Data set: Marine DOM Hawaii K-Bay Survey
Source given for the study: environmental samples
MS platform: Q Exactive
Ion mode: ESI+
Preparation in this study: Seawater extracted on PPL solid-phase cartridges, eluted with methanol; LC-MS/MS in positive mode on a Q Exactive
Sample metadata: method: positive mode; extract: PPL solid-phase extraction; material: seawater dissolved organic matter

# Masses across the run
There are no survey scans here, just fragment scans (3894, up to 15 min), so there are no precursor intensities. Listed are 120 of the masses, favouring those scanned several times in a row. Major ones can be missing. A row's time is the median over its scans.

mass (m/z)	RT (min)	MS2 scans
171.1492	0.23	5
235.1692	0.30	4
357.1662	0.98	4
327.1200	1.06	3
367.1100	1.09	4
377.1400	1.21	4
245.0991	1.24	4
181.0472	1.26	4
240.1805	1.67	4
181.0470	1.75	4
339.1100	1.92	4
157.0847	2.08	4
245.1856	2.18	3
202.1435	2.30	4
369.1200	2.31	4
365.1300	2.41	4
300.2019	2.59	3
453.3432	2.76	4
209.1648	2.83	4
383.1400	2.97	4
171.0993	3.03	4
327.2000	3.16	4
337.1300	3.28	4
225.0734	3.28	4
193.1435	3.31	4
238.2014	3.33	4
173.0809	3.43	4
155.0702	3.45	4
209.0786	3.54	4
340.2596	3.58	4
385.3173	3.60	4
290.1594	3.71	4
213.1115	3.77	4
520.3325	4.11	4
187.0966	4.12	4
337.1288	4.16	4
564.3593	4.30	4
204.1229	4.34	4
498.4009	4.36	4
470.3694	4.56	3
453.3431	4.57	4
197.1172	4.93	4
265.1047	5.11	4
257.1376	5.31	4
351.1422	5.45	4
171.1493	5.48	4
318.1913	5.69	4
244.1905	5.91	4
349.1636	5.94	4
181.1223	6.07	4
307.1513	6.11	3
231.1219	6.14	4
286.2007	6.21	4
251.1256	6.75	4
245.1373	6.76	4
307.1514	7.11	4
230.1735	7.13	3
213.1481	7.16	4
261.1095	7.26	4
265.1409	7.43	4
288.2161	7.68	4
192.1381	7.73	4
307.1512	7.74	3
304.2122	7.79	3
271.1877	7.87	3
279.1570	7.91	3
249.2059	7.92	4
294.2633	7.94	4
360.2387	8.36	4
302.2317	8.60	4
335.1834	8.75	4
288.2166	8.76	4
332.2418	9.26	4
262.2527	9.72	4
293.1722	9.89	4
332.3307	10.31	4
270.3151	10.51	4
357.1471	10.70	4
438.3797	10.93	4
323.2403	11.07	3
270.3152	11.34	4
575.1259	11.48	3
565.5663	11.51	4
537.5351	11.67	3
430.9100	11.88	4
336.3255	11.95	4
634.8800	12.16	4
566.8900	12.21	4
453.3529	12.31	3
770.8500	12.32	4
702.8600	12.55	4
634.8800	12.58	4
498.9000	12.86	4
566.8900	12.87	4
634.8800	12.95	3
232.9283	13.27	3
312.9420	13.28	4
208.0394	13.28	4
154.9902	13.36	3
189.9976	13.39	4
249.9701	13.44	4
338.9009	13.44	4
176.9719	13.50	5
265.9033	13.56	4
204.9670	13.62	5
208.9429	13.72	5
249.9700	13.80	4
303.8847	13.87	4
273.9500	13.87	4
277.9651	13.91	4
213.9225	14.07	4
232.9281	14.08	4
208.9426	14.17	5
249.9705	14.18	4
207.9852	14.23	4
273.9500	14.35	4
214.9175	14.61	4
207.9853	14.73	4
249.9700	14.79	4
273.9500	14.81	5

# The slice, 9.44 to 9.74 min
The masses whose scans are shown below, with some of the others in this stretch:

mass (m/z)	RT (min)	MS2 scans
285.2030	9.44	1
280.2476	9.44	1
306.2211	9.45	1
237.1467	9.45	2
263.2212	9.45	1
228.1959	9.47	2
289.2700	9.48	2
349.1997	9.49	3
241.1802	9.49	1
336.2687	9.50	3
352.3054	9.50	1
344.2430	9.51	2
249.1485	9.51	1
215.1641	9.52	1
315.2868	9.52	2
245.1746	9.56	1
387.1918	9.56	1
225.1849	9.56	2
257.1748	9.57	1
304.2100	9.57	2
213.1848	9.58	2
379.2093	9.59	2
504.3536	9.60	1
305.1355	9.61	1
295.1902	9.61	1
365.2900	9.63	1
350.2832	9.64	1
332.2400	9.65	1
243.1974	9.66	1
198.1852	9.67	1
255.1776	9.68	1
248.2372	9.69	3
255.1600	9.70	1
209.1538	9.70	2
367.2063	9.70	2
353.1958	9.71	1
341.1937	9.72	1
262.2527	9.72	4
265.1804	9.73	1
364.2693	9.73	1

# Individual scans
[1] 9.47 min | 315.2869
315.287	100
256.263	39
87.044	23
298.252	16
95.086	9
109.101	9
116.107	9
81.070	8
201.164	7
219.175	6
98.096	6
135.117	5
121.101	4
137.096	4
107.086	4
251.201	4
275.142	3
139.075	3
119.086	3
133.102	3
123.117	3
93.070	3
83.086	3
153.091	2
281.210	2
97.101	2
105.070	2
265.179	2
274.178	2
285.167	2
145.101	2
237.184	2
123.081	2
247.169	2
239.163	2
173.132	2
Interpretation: Fragments with one fitting formula: 109.101 C8H13+, 107.086 C8H11+, 105.070 C8H9+, 98.096 C6H12N+, 97.101 C7H13+, 95.086 C7H11+, 93.070 C7H9+, 87.044 C4H7O2+, 83.086 C6H11+, 81.070 C6H9+.

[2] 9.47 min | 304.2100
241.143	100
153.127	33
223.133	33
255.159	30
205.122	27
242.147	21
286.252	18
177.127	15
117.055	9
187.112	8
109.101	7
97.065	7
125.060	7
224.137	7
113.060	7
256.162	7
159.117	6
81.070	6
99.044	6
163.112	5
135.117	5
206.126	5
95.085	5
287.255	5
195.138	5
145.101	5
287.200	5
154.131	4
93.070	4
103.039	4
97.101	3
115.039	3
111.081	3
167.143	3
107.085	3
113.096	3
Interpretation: Ion C15H30NO5+, likely [M+NH4]+ of C15H26O5; structure open. Confidence 0.95.
Annotated peaks: 255.159 C14H23O4+; 241.143 C13H21O4+; 223.133 C13H19O3+; 205.122 C13H17O2+; 195.138 C12H19O2+; 187.112 C13H15O+; 177.127 C12H17O+; 163.112 C11H15O+; 159.117 C12H15+; 153.127 C10H17O+; 145.101 C11H13+; 135.117 C10H15+; 125.060 C7H9O2+; 117.055 C5H9O3+; 113.060 C6H9O2+; 109.101 C8H13+; 99.044 C5H7O2+; 97.065 C6H9O+; 95.085 C7H11+; 93.070 C7H9+; 81.070 C6H9+

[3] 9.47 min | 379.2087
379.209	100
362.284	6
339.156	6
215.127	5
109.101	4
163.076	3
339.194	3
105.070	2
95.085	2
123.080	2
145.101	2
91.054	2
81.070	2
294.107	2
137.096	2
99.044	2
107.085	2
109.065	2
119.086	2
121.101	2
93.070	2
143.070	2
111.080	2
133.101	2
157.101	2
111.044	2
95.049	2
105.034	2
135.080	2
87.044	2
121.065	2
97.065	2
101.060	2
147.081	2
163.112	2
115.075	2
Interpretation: Fragments with one fitting formula: 163.112 C11H15O+, 157.101 C12H13+, 145.101 C11H13+, 133.101 C10H13+, 121.101 C9H13+, 119.086 C9H11+, 109.101 C8H13+, 107.085 C8H11+, 105.070 C8H9+, 95.085 C7H11+, 93.070 C7H9+, 91.054 C7H7+, 87.044 C4H7O2+, 81.070 C6H9+. Possible markers: 91.054 (benzyl or tropylium).

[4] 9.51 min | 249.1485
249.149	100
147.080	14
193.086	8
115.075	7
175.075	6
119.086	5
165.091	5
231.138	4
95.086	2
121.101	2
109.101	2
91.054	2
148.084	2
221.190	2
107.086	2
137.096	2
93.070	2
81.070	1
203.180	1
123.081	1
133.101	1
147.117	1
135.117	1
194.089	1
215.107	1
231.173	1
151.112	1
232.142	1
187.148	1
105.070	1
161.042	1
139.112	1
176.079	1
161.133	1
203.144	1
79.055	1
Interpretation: Ion formula C15H21O3+; adduct and structure open. Confidence 1.00.
Annotated peaks: 249.149 C15H21O3+ precursor; 231.138 C15H19O2+; 215.107 C14H15O2+; 203.144 C14H19O+; 193.086 C11H13O3+; 187.148 C14H19+; 175.075 C11H11O2+; 165.091 C10H13O2+; 161.133 C12H17+; 151.112 C10H15O+; 147.117 C11H15+; 147.080 C10H11O+; 139.112 C9H15O+; 137.096 C9H13O+; 135.117 C10H15+; 133.101 C10H13+; 123.081 C8H11O+; 121.101 C9H13+; 119.086 C9H11+; 115.075 C6H11O2+; 109.101 C8H13+; 107.086 C8H11+; 105.070 C8H9+; 95.086 C7H11+; 93.070 C7H9+; 91.054 C7H7+; 81.070 C6H9+; 79.055 C6H7+

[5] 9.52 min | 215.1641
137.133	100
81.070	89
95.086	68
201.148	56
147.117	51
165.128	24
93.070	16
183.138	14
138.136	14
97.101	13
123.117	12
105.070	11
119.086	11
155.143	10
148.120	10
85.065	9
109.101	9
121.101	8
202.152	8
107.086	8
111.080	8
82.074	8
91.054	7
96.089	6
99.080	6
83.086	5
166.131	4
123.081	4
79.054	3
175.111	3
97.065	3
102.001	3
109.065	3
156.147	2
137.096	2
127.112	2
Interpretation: Ion C12H23O3+, likely [M+H]+ of C12H22O3; structure open. Confidence 0.95.
Annotated peaks: 201.148 C11H21O3+; 183.138 C11H19O2+; 165.128 C11H17O+; 155.143 C10H19O+; 147.117 C11H15+; 137.133 C10H17+; 123.117 C9H15+; 121.101 C9H13+; 119.086 C9H11+; 111.080 C7H11O+; 109.101 C8H13+; 107.086 C8H11+; 105.070 C8H9+; 99.080 C6H11O+; 97.101 C7H13+; 95.086 C7H11+; 93.070 C7H9+; 91.054 C7H7+; 85.065 C5H9O+; 83.086 C6H11+; 81.070 C6H9+

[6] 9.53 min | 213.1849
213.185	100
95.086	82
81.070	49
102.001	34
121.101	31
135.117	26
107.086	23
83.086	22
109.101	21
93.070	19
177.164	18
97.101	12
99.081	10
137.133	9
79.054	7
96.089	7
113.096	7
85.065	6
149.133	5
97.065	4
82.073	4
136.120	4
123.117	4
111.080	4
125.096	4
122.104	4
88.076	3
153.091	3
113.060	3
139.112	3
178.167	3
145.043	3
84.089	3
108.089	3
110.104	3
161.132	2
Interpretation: Ion C13H25O2+, likely [M+H]+ of C13H24O2; structure open. Confidence 0.87.
Annotated peaks: 213.185 C13H25O2+ precursor; 177.164 C13H21+; 149.133 C11H17+; 137.133 C10H17+; 135.117 C10H15+; 125.096 C8H13O+; 123.117 C9H15+; 113.096 C7H13O+; 111.080 C7H11O+; 109.101 C8H13+; 107.086 C8H11+; 99.081 C6H11O+; 97.101 C7H13+; 97.065 C6H9O+; 95.086 C7H11+; 93.070 C7H9+; 85.065 C5H9O+; 83.086 C6H11+; 81.070 C6H9+; 79.054 C6H7+

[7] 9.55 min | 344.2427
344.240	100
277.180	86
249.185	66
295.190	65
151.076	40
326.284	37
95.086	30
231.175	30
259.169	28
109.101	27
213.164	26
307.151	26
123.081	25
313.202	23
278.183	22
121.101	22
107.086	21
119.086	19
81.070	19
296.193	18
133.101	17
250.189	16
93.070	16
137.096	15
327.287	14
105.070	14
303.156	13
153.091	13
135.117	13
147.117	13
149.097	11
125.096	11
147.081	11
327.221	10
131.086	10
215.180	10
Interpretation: Precursor loses CH5N to 313.202. Fragments with one fitting formula: 135.117 C10H15+, 133.101 C10H13+, 131.086 C10H11+, 121.101 C9H13+, 119.086 C9H11+, 109.101 C8H13+, 107.086 C8H11+, 105.070 C8H9+, 95.086 C7H11+, 93.070 C7H9+, 81.070 C6H9+. Candidate ion formulas, none certain: C18H34NO5+ 0.40.

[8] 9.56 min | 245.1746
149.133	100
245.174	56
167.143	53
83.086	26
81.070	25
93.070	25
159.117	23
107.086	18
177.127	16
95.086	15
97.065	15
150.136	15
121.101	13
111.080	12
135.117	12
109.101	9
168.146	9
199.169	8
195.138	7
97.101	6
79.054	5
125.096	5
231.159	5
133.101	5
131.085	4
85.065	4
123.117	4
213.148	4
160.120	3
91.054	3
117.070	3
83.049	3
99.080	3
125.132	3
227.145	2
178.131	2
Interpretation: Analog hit: Dodecanedioic acid | O=C(O)CCCCCCCCCCC(=O)O | [M+H]+ | delta +14.0157 | +CH2. Likely C13H24O4, observed as [M+H]+. Most simply one more CH2 (methylated form or homolog), position undetermined. The scaffold is a hypothesis.
Annotated peaks: 245.174 C13H25O4+ precursor; 231.159 C12H23O4+; 213.148 C12H21O3+; 199.169 C12H23O2+; 195.138 C12H19O2+; 177.127 C12H17O+; 167.143 C11H19O+; 159.117 C12H15+; 149.133 C11H17+; 135.117 C10H15+; 133.101 C10H13+; 131.085 C10H11+; 125.132 C9H17+; 125.096 C8H13O+; 123.117 C9H15+; 121.101 C9H13+; 117.070 C9H9+; 111.080 C7H11O+; 109.101 C8H13+; 107.086 C8H11+; 99.080 C6H11O+; 97.101 C7H13+; 97.065 C6H9O+; 95.086 C7H11+; 93.070 C7H9+; 91.054 C7H7+; 85.065 C5H9O+; 83.086 C6H11+; 83.049 C5H7O+; 81.070 C6H9+; 79.054 C6H7+

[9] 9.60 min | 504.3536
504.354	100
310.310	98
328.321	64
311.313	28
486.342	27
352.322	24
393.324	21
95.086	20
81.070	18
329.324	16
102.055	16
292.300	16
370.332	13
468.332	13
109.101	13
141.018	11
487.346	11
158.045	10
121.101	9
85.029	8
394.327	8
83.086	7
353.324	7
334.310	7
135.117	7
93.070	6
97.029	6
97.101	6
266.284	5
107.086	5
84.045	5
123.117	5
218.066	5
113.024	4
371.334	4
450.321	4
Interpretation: Precursor loses H2O to 486.342, 2 H2O to 468.332, C6H8O6 to 328.321. Candidate ion formulas, none certain: C26H50NO8+ 0.88. The first would be C26H49NO8 as [M+H]+. Under C26H50NO8+: assigned ions: 486.342 C26H48NO7+, 468.332 C26H46NO6+, 450.321 C26H44NO5+, 370.332 C22H44NO3+, 352.322 C22H42NO2+, 334.310 C22H40NO+, 328.321 C20H42NO2+, 310.310 C20H40NO+, 292.300 C20H38N+, 266.284 C18H36N+, 218.066 C8H12NO6+, 158.045 C6H8NO4+, 141.018 C6H5O4+, 135.117 C10H15+, 123.117 C9H15+, 121.101 C9H13+, 113.024 C5H5O3+, 109.101 C8H13+, 107.086 C8H11+, 102.055 C4H8NO2+, 97.101 C7H13+, 97.029 C5H5O2+, 95.086 C7H11+, 93.070 C7H9+, 85.029 C4H5O2+, 84.045 C4H6NO+, 83.086 C6H11+, 81.070 C6H9+.

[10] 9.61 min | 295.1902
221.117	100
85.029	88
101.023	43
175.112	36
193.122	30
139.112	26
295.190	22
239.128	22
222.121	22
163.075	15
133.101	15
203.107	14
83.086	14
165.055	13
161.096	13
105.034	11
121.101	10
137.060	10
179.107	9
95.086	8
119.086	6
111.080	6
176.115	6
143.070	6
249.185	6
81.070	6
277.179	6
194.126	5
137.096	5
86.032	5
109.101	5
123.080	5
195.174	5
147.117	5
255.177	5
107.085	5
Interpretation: Ion formula C17H27O4+; adduct and structure open. Confidence 1.00.
Annotated peaks: 295.190 C17H27O4+ precursor; 277.179 C17H25O3+; 249.185 C16H25O2+; 239.128 C13H19O4+; 221.117 C13H17O3+; 195.174 C13H23O+; 193.122 C12H17O2+; 179.107 C11H15O2+; 175.112 C12H15O+; 165.055 C9H9O3+; 163.075 C10H11O2+; 161.096 C11H13O+; 147.117 C11H15+; 143.070 C7H11O3+; 139.112 C9H15O+; 137.096 C9H13O+; 137.060 C8H9O2+; 133.101 C10H13+; 123.080 C8H11O+; 121.101 C9H13+; 119.086 C9H11+; 111.080 C7H11O+; 109.101 C8H13+; 107.085 C8H11+; 105.034 C7H5O+; 101.023 C4H5O3+; 95.086 C7H11+; 85.029 C4H5O2+; 83.086 C6H11+; 81.070 C6H9+

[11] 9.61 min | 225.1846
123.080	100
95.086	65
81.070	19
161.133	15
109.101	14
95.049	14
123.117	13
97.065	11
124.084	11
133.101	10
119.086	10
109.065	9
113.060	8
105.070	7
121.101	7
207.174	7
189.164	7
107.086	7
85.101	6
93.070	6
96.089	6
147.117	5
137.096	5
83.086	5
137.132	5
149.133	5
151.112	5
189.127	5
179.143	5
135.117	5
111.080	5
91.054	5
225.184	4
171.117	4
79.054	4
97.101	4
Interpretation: Ion formula C14H25O2+; adduct and structure open. Confidence 1.00.
Annotated peaks: 225.184 C14H25O2+ precursor; 207.174 C14H23O+; 189.164 C14H21+; 179.143 C12H19O+; 161.133 C12H17+; 151.112 C10H15O+; 149.133 C11H17+; 147.117 C11H15+; 137.132 C10H17+; 137.096 C9H13O+; 135.117 C10H15+; 123.117 C9H15+; 123.080 C8H11O+; 121.101 C9H13+; 119.086 C9H11+; 113.060 C6H9O2+; 111.080 C7H11O+; 109.101 C8H13+; 109.065 C7H9O+; 107.086 C8H11+; 105.070 C8H9+; 97.065 C6H9O+; 95.086 C7H11+; 95.049 C6H7O+; 93.070 C7H9+; 91.054 C7H7+; 85.101 C6H13+; 83.086 C6H11+; 81.070 C6H9+; 79.054 C6H7+

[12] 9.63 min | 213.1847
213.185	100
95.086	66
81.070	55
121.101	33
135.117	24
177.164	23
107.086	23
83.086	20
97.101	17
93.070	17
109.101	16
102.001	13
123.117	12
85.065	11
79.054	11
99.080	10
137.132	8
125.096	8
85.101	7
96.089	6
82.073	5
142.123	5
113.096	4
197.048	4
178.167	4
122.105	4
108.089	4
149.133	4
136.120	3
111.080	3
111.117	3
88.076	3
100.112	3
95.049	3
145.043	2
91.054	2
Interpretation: Ion C13H25O2+, likely [M+H]+ of C13H24O2; structure open. Confidence 0.87.
Annotated peaks: 213.185 C13H25O2+ precursor; 177.164 C13H21+; 149.133 C11H17+; 137.132 C10H17+; 135.117 C10H15+; 125.096 C8H13O+; 123.117 C9H15+; 113.096 C7H13O+; 111.117 C8H15+; 111.080 C7H11O+; 109.101 C8H13+; 107.086 C8H11+; 99.080 C6H11O+; 97.101 C7H13+; 95.086 C7H11+; 95.049 C6H7O+; 93.070 C7H9+; 85.101 C6H13+; 85.065 C5H9O+; 83.086 C6H11+; 81.070 C6H9+; 79.054 C6H7+

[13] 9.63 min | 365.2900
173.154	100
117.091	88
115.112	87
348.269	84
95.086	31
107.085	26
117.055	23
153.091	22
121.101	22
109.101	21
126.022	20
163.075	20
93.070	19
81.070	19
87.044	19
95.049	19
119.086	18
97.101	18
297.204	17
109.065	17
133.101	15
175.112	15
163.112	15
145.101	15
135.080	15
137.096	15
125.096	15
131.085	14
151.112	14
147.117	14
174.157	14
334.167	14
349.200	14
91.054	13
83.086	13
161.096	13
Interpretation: Ion C19H41O6+, likely [M+H]+ of C19H40O6; structure open. Confidence 0.95. Likely class: Organooxygen compounds.
Annotated peaks: 175.112 C12H15O+; 173.154 C10H21O2+; 163.112 C11H15O+; 161.096 C11H13O+; 153.091 C9H13O2+; 151.112 C10H15O+; 147.117 C11H15+; 145.101 C11H13+; 137.096 C9H13O+; 135.080 C9H11O+; 133.101 C10H13+; 131.085 C10H11+; 125.096 C8H13O+; 121.101 C9H13+; 119.086 C9H11+; 117.091 C6H13O2+; 117.055 C5H9O3+; 115.112 C7H15O+; 109.101 C8H13+; 109.065 C7H9O+; 107.085 C8H11+; 97.101 C7H13+; 95.086 C7H11+; 95.049 C6H7O+; 93.070 C7H9+; 91.054 C7H7+; 87.044 C4H7O2+; 83.086 C6H11+; 81.070 C6H9+

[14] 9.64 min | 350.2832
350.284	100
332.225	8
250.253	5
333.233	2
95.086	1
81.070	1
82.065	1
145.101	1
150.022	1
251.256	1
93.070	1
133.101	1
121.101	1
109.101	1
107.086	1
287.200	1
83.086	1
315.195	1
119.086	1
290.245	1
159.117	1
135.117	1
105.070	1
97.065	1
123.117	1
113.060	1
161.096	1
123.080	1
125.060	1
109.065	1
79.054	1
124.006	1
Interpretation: Fragments with one fitting formula: 159.117 C12H15+, 145.101 C11H13+, 135.117 C10H15+, 133.101 C10H13+, 123.117 C9H15+, 121.101 C9H13+, 119.086 C9H11+, 109.101 C8H13+, 107.086 C8H11+, 105.070 C8H9+, 95.086 C7H11+, 93.070 C7H9+, 83.086 C6H11+, 82.065 C5H8N+, 81.070 C6H9+, 79.054 C6H7+.

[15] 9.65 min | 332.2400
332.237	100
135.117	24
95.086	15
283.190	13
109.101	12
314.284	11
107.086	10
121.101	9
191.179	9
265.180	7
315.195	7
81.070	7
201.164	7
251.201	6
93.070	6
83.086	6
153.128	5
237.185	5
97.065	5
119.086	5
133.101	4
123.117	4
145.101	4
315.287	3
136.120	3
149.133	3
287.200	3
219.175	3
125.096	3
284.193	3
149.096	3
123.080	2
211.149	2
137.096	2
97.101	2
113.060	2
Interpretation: Fragments with one fitting formula: 149.133 C11H17+, 145.101 C11H13+, 135.117 C10H15+, 133.101 C10H13+, 125.096 C8H13O+, 123.117 C9H15+, 121.101 C9H13+, 119.086 C9H11+, 109.101 C8H13+, 107.086 C8H11+, 97.101 C7H13+, 95.086 C7H11+, 93.070 C7H9+, 83.086 C6H11+, 81.070 C6H9+.

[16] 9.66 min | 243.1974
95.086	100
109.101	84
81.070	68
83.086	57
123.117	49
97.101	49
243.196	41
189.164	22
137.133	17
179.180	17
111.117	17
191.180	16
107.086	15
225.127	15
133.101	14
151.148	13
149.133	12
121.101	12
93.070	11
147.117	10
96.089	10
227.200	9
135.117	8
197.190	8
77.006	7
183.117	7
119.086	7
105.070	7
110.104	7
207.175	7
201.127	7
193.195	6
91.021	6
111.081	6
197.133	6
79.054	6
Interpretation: Ion C14H27O3+, likely [M+H]+ of C14H26O3; structure open. Confidence 0.88.
Annotated peaks: 243.196 C14H27O3+ precursor; 207.175 C14H23O+; 197.190 C13H25O+; 189.164 C14H21+; 179.180 C13H23+; 151.148 C11H19+; 149.133 C11H17+; 147.117 C11H15+; 137.133 C10H17+; 133.101 C10H13+; 123.117 C9H15+; 121.101 C9H13+; 119.086 C9H11+; 111.117 C8H15+; 111.081 C7H11O+; 109.101 C8H13+; 107.086 C8H11+; 105.070 C8H9+; 97.101 C7H13+; 95.086 C7H11+; 93.070 C7H9+; 83.086 C6H11+; 81.070 C6H9+; 79.054 C6H7+
Possible structures for C14H26O3 [M+H]+ (probability): 13-keto myristic acid, CC(=O)CCCCCCCCCCCC(=O)O (12%); something else (88%)

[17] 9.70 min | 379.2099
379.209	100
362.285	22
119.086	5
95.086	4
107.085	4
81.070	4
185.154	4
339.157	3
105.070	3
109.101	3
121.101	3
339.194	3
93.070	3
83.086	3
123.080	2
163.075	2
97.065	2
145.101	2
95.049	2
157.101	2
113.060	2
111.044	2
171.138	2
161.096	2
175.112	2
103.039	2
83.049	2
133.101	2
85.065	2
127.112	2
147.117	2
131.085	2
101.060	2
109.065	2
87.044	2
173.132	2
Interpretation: Fragments with one fitting formula: 173.132 C13H17+, 157.101 C12H13+, 147.117 C11H15+, 145.101 C11H13+, 133.101 C10H13+, 131.085 C10H11+, 127.112 C8H15O+, 121.101 C9H13+, 119.086 C9H11+, 111.044 C6H7O2+, 109.101 C8H13+, 107.085 C8H11+, 105.070 C8H9+, 103.039 C4H7O3+, 101.060 C5H9O2+, 95.086 C7H11+, 93.070 C7H9+, 87.044 C4H7O2+, 83.086 C6H11+, 81.070 C6H9+.

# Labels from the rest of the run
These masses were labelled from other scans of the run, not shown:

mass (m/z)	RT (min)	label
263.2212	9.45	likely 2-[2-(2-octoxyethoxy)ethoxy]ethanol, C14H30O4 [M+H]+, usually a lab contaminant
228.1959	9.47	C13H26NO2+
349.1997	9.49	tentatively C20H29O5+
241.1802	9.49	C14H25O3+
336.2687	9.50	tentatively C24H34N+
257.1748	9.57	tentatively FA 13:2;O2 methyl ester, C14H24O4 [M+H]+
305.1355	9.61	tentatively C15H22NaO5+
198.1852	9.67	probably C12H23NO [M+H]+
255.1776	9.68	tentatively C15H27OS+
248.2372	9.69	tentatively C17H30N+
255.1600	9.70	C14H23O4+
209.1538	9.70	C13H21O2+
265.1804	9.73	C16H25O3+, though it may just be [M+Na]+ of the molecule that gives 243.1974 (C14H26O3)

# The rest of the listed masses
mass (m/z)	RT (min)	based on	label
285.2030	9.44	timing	probably [M+Na]+ of the molecule that gives 263.2212 (likely 2-[2-(2-octoxyethoxy)ethoxy]ethanol), usually a lab contaminant
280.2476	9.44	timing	probably [M+NH4]+ of the molecule that gives 263.2212 (likely 2-[2-(2-octoxyethoxy)ethoxy]ethanol), usually a lab contaminant
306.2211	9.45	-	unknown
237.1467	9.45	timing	probably [M+Na]+ of the molecule that gives 215.1641 (C12H22O3)
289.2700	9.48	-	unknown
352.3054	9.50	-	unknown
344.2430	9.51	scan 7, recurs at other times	unknown (perhaps background, or a peak's tail)
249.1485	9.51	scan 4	C15H21O3+
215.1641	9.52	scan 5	probably C12H22O3 [M+H]+
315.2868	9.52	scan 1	unknown
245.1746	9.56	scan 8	probably C13H24O4 [M+H]+
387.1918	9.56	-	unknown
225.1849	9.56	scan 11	C14H25O2+
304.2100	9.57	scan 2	probably C15H26O5 [M+NH4]+
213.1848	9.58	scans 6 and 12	probably C13H24O2 [M+H]+
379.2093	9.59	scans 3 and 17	unknown
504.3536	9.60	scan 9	unknown
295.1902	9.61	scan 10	C17H27O4+
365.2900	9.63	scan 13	probably C19H40O6 [M+H]+
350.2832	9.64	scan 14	unknown
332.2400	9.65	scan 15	unknown
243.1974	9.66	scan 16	probably C14H26O3 [M+H]+
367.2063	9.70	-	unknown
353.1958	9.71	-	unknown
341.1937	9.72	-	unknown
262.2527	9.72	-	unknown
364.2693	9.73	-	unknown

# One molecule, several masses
- At 9.45 min, 3 masses probably come from one molecule, likely 2-[2-(2-octoxyethoxy)ethoxy]ethanol (C14H30O4), usually a lab contaminant: 263.2212 [M+H]+, 285.2030 [M+Na]+ and 280.2476 [M+NH4]+.
- At 9.52 min, 2 masses probably come from one molecule, C12H22O3: 215.1641 [M+H]+ and 237.1467 [M+Na]+.